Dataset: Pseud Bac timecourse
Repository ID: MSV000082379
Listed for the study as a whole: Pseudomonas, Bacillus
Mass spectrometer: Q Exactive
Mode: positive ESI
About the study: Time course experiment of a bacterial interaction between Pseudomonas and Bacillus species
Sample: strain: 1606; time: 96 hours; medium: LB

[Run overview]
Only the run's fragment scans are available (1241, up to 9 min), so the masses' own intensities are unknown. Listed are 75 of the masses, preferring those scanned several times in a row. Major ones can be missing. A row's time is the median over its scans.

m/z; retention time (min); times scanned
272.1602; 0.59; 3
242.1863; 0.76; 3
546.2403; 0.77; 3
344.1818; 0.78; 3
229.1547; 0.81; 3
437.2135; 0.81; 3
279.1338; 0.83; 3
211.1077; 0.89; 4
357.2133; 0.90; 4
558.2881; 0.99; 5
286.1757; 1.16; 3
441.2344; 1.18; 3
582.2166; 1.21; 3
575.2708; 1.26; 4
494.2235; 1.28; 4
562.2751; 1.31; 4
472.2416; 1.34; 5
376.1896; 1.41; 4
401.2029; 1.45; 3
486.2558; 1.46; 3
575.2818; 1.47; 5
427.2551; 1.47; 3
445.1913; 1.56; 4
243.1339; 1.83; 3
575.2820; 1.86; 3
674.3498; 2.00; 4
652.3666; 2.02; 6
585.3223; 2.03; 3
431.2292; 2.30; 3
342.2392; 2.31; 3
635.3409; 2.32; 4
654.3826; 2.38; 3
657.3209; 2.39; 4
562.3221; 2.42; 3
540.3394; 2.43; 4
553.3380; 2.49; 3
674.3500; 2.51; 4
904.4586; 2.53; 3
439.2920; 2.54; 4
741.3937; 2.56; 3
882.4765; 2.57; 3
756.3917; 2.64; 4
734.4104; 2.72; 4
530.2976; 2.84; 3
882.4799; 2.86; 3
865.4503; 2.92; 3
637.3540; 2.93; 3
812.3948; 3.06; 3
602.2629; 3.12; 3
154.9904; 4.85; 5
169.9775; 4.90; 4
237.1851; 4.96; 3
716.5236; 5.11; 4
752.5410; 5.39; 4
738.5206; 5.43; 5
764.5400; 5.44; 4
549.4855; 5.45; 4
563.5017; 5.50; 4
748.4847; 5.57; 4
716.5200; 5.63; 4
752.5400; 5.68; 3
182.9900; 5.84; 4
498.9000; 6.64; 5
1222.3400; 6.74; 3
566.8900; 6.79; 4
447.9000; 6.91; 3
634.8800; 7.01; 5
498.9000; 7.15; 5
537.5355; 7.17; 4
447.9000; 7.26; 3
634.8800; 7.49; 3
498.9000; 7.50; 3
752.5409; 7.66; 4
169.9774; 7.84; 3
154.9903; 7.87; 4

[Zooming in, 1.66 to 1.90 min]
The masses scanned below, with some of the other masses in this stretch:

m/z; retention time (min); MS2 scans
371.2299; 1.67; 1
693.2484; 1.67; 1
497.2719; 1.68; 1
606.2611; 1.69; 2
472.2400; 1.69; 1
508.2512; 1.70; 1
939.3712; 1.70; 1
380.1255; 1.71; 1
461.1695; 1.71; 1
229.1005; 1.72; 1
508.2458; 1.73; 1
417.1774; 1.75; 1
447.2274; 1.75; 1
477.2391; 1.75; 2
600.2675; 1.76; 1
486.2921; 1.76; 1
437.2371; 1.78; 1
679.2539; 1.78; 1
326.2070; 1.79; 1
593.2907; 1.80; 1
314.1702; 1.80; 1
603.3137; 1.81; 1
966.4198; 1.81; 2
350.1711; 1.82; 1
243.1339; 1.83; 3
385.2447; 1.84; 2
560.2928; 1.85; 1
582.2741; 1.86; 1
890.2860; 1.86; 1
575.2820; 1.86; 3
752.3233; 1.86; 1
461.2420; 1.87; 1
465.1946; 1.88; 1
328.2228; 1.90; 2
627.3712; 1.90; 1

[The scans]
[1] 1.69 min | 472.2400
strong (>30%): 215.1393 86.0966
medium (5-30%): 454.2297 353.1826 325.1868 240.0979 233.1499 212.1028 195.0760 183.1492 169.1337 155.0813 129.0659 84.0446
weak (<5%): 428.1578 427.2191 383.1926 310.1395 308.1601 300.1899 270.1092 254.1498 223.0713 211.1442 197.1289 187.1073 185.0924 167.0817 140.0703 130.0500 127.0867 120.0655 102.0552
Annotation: C20H34N5O8+; most likely C20H33N5O8 as [M+H]+. No structure assigned.
Assigned peaks:
454.2297 C20H32N5O7+ loss of H2O
353.1826 C16H25N4O5+ loss of C4H9NO3
240.0979 C10H14N3O4+
233.1499 C10H21N2O4+
215.1393 C10H19N2O3+
212.1028 C9H14N3O3+
211.1442 C11H19N2O2+
195.0760 C9H11N2O3+
187.1073 C8H15N2O3+
183.1492 C10H19N2O+
169.1337 C9H17N2O+
155.0813 C7H11N2O2+
129.0659 C5H9N2O2+
120.0655 C4H10NO3+
86.0966 C5H12N+
84.0446 C4H6NO+

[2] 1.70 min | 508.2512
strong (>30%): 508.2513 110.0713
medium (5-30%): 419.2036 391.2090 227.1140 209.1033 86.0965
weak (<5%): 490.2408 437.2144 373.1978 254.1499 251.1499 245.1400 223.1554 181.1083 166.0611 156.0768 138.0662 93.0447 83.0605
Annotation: C22H34N7O7+; most likely C22H33N7O7 as [M+H]+. No structure assigned. Class: Polypeptides.
Assigned peaks:
508.2513 C22H34N7O7+ (precursor)
419.2036 C19H27N6O5+ loss of C3H7NO2
391.2090 C18H27N6O4+ loss of C4H7NO3
227.1140 C9H15N4O3+
209.1033 C9H13N4O2+
156.0768 C6H10N3O2+
110.0713 C5H8N3+
86.0965 C5H12N+
Structure candidates for C22H33N7O7 [M+H]+, most likely first:
0.21 CCC(C)C(NC(=O)CNC(=O)C1CCC(=O)N1)C(=O)NC(Cc1cnc[nH]1)C(=O)NC(C)C(=O)O (in silico)
0.79 other

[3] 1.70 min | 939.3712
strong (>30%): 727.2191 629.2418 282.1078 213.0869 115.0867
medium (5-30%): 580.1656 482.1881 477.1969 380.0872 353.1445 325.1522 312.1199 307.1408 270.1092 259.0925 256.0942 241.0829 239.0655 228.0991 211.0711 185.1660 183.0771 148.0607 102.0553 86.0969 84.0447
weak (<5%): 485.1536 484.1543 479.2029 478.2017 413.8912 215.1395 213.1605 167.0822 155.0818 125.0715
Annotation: By mass alone: 148.0607 C5H10NO4+, 115.0867 C5H11N2O+, 102.0553 C4H8NO2+, 86.0969 C5H12N+, 84.0447 C4H6NO+. Formula: undetermined. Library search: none.

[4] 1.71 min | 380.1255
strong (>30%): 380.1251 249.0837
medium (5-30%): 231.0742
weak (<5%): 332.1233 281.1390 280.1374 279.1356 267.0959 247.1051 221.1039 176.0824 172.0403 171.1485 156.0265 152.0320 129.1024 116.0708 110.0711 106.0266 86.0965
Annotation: C15H23N3NaO5S+; most likely C15H23N3O5S as [M+Na]+. No structure assigned.
Assigned peaks:
380.1251 C15H23N3NaO5S+ (precursor)
332.1233 C14H19N3NaO5+ loss of CH4S
249.0837 C10H14N2NaO4+ loss of C5H9NOS
231.0742 C10H12N2NaO3+ loss of C5H11NO2S
221.1039 C12H15NO3+•
156.0265 C4H7NNaO4+
110.0711 C5H8N3+
Structure candidates for C15H23N3O5S [M+Na]+, most likely first:
0.16 CSCCC(NC(=O)C1CCCN1C(=O)C1CCC(=O)N1)C(=O)O (in silico)
0.06 Mullinamide B, CSCCC1NC(=O)C2CCCN2C(=O)C(CCC(=O)O)NC1=O
0.78 other

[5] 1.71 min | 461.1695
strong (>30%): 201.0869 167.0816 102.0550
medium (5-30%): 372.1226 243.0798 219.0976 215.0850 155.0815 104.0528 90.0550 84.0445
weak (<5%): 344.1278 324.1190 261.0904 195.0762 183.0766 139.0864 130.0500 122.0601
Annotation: C18H29N4O8S+; most likely C18H28N4O8S as [M+H]+. No structure assigned. Class: Polypeptides.
Assigned peaks:
372.1226 C15H22N3O6S+ loss of C3H7NO2
344.1278 C14H22N3O5S+ loss of C4H7NO3
219.0976 C8H15N2O5+
201.0869 C8H13N2O4+
167.0816 C8H11N2O2+
155.0815 C7H11N2O2+
104.0528 C4H10NS+
102.0550 C4H8NO2+
90.0550 C3H8NO2+
84.0445 C4H6NO+
Structure candidates, most likely first:
0.17 CSCCC(NC(=O)C1CCC(=O)N1)C(=O)NC(CCC(=O)O)C(=O)NC(C)C(=O)O as [M+H]+ (in silico)
0.03 CSCCC(NC(=O)C(N)CCC(=O)O)C(=O)NC(CCC(=O)O)C(=O)NC(C)C(=O)O as [M+H-H2O]+ (in silico)
0.80 other

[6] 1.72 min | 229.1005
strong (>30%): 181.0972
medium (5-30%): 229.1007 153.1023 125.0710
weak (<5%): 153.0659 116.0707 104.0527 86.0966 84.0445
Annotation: The ion is C10H17N2O2S+.
Assigned peaks:
229.1007 C10H17N2O2S+ (precursor)
181.0972 C9H13N2O2+ loss of CH4S
153.1023 C8H13N2O+ loss of C2H4OS
125.0710 C6H9N2O+ loss of C4H8OS

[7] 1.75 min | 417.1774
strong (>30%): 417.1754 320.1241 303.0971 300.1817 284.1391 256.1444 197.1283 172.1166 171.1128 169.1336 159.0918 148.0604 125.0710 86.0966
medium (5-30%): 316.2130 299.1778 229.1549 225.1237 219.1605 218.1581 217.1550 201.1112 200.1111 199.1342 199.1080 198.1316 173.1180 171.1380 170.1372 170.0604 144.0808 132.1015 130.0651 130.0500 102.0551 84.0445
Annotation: By mass alone: 173.1180 C9H17O3+, 171.1128 C8H15N2O2+, 169.1336 C9H17N2O+, 159.0918 C10H11N2+, 144.0808 C10H10N+, 130.0651 C9H8N+, 130.0500 C5H8NO3+, 125.0710 C6H9N2O+, 102.0551 C4H8NO2+, 86.0966 C5H12N+, 84.0445 C4H6NO+. Formula: undetermined. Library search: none.

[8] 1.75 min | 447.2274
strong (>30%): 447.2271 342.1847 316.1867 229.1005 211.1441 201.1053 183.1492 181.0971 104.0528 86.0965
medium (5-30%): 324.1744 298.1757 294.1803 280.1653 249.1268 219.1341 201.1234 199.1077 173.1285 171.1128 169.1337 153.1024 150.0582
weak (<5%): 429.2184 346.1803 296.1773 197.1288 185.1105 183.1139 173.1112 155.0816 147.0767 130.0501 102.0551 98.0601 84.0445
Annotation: C19H35N4O6S+; most likely C19H34N4O6S as [M+H]+. No structure assigned.
Assigned peaks:
447.2271 C19H35N4O6S+ (precursor)
342.1847 C16H28N3O3S+ loss of C3H7NO3
324.1744 C16H26N3O2S+ loss of C3H9NO4
316.1867 C14H26N3O5+ loss of C5H9NOS
298.1757 C14H24N3O4+ loss of C5H11NO2S
294.1803 C15H24N3O3+ loss of C4H11NO3S
280.1653 C14H22N3O3+ loss of C5H13NO3S
219.1341 C9H19N2O4+
211.1441 C11H19N2O2+
201.1234 C9H17N2O3+
201.1053 C9H17N2OS+
199.1077 C9H15N2O3+
197.1288 C10H17N2O2+
183.1492 C10H19N2O+
181.0971 C9H13N2O2+
173.1285 C8H17N2O2+
171.1128 C8H15N2O2+
169.1337 C9H17N2O+
153.1024 C8H13N2O+
150.0582 C5H12NO2S+
147.0767 C5H11N2O3+
104.0528 C4H10NS+
102.0551 C4H8NO2+
86.0965 C5H12N+
Structure candidates for C19H34N4O6S [M+H]+, most likely first:
0.08 CCC(C)C(NC(=O)C1CCCN1C(=O)C(N)CCSC)C(=O)NC(CO)C(=O)O (in silico)
0.06 CSCCC(N)C(=O)N1CCCC1C(=O)NC(CC(C)C)C(=O)NC(CO)C(=O)O (in silico)
0.86 other

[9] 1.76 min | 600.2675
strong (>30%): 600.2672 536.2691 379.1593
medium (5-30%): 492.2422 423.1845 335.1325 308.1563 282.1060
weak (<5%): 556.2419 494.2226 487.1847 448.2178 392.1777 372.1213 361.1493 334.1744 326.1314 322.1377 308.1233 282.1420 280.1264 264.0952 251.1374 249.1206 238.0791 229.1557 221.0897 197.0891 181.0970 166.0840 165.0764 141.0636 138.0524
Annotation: C24H43N5NaO9S+; most likely C24H43N5O9S as [M+Na]+. No structure assigned. This ion alone may not settle the call.
Assigned peaks:
600.2672 C24H43N5NaO9S+ (precursor)
536.2691 C23H39N5NaO8+ loss of CH4OS
492.2422 C21H35N5NaO7+ loss of C3H8O2S
379.1593 C15H24N4NaO6+
334.1744 C15H25N3NaO4+
308.1563 C10H22N5O6+

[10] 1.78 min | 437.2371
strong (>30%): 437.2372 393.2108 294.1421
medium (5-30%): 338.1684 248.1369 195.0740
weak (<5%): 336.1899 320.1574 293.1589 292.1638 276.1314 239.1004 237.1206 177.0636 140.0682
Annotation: C19H34N4NaO6+; most likely C19H34N4O6 as [M+Na]+. No structure assigned. Class: Polypeptides.
Assigned peaks:
437.2372 C19H34N4NaO6+ (precursor)
393.2108 C17H30N4NaO5+ loss of C2H4O
338.1684 C14H25N3NaO5+ loss of C5H9NO
294.1421 C12H21N3NaO4+ loss of C7H13NO2
276.1314 C12H19N3NaO3+ loss of C7H15NO3
248.1369 C11H19N3NaO2+ loss of C8H15NO4
195.0740 C7H12N2NaO3+
Structure candidates for C19H34N4O6 [M+Na]+, most likely first:
0.12 CC(C)C(NC(=O)C(NC(=O)C1CCCN1C(=O)C(N)C(C)O)C(C)C)C(=O)O (in silico)
0.04 CC(C)C(N)C(=O)N1CCCC1C(=O)NC(C(=O)NC(C(=O)O)C(C)C)C(C)O (in silico)
0.84 other

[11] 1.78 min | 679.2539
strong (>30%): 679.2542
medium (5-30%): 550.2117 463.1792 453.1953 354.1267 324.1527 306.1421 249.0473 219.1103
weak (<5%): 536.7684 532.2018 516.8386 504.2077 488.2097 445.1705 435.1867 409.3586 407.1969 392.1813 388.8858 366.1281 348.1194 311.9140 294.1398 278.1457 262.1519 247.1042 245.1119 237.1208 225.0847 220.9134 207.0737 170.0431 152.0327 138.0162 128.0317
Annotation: C27H40N6NaO13+; most likely C27H40N6O13 as [M+Na]+. No structure assigned.
Assigned peaks:
679.2542 C27H40N6NaO13+ (precursor)
550.2117 C22H33N5NaO10+ loss of C5H7NO3
392.1813 C19H26N3O6+
278.1457 C9H20N5O5+
237.1208 C10H18N2NaO3+
225.0847 C8H14N2NaO4+
219.1103 C10H16N2NaO2+
138.0162 C4H5NNaO3+
128.0317 C3H7NNaO3+

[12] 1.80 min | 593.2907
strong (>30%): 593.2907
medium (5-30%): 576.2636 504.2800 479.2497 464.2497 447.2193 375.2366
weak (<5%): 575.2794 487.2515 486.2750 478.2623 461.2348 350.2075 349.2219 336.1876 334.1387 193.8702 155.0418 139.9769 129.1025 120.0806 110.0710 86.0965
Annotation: C25H42N6NaO9+; most likely C25H42N6O9 as [M+Na]+. No structure assigned.
Assigned peaks:
593.2907 C25H42N6NaO9+ (precursor)
576.2636 C25H39N5NaO9+ loss of NH3
575.2794 C25H40N6NaO8+ loss of H2O
478.2623 C21H37N5NaO6+ loss of C4H5NO3
350.2075 C18H28N3O4+
336.1876 C12H26N5O6+
129.1025 C6H13N2O+
120.0806 C8H10N+
86.0965 C5H12N+

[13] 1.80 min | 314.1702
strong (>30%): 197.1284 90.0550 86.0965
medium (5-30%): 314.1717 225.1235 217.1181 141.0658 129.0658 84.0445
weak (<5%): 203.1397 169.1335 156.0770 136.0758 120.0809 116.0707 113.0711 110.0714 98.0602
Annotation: The ion is C14H24N3O5+. Possibly formed in the source.
Assigned peaks:
314.1717 C14H24N3O5+ (precursor)
225.1235 C11H17N2O3+ loss of C3H7NO2
217.1181 C9H17N2O4+ loss of C5H7NO
197.1284 C10H17N2O2+ loss of C4H7NO3
141.0658 C6H9N2O2+ loss of C8H15NO3
129.0658 C5H9N2O2+ loss of C9H15NO3
90.0550 C3H8NO2+
86.0965 C5H12N+
84.0445 C4H6NO+

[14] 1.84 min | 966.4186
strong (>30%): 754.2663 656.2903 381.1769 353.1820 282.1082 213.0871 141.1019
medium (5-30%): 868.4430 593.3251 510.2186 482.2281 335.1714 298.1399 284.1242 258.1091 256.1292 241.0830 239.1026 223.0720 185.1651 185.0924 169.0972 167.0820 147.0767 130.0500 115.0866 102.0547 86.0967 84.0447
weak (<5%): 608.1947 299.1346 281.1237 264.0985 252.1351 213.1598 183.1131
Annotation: By mass alone: 169.0972 C8H13N2O2+, 167.0820 C8H11N2O2+, 147.0767 C5H11N2O3+, 130.0500 C5H8NO3+, 115.0866 C5H11N2O+, 102.0547 C4H8NO2+, 86.0967 C5H12N+, 84.0447 C4H6NO+. Formula: undetermined. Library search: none.

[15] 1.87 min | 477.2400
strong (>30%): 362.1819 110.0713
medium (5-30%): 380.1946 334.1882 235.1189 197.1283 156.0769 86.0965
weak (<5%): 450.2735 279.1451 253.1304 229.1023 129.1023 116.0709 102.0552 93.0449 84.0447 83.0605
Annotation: By mass alone: 156.0769 C6H10N3O2+, 110.0713 C5H8N3+, 86.0965 C5H12N+. Formula: undetermined. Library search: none.

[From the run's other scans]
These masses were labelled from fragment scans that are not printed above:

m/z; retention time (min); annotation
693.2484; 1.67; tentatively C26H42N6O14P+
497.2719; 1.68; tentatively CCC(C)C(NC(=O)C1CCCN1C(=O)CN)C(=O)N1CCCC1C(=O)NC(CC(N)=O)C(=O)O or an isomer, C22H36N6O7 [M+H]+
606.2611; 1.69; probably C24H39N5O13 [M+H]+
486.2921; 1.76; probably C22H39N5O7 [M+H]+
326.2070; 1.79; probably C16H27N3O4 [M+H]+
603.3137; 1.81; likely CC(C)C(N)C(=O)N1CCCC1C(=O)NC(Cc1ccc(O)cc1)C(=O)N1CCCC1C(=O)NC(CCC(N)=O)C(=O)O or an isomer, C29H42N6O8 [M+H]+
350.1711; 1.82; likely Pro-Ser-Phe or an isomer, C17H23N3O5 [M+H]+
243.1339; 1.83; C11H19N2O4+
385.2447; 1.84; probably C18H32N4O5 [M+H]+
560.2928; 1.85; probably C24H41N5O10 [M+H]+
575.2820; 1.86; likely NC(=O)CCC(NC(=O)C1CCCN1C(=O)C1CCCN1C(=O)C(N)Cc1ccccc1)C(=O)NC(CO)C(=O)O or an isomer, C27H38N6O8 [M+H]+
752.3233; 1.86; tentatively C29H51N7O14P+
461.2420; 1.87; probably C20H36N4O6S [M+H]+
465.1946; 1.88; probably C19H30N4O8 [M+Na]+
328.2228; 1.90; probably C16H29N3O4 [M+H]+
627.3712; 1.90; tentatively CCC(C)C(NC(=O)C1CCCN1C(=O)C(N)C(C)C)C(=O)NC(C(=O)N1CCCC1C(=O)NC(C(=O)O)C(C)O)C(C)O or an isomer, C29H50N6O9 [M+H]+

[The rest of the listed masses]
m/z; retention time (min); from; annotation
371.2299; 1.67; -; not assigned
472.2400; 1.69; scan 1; probably C20H33N5O8 [M+H]+
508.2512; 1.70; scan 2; probably C22H33N7O7 [M+H]+
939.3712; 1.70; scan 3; not assigned
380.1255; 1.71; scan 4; probably C15H23N3O5S [M+Na]+
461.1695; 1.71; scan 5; probably C18H28N4O8S [M+H]+
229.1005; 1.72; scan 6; C10H17N2O2S+
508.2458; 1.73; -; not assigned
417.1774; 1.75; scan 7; not assigned
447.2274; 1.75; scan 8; probably C19H34N4O6S [M+H]+
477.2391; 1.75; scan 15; not assigned
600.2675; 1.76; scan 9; probably C24H43N5O9S [M+Na]+
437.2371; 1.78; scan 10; probably C19H34N4O6 [M+Na]+
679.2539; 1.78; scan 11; probably C27H40N6O13 [M+Na]+
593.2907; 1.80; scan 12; probably C25H42N6O9 [M+Na]+
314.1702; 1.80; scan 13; C14H24N3O5+
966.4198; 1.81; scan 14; not assigned
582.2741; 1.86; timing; probably [M+Na]+ of the molecule that gives 560.2928 (C24H41N5O10)
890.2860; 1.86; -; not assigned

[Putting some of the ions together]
- At 1.85 min, 2 masses probably come from one molecule, C24H41N5O10: 560.2928 [M+H]+ and 582.2741 [M+Na]+.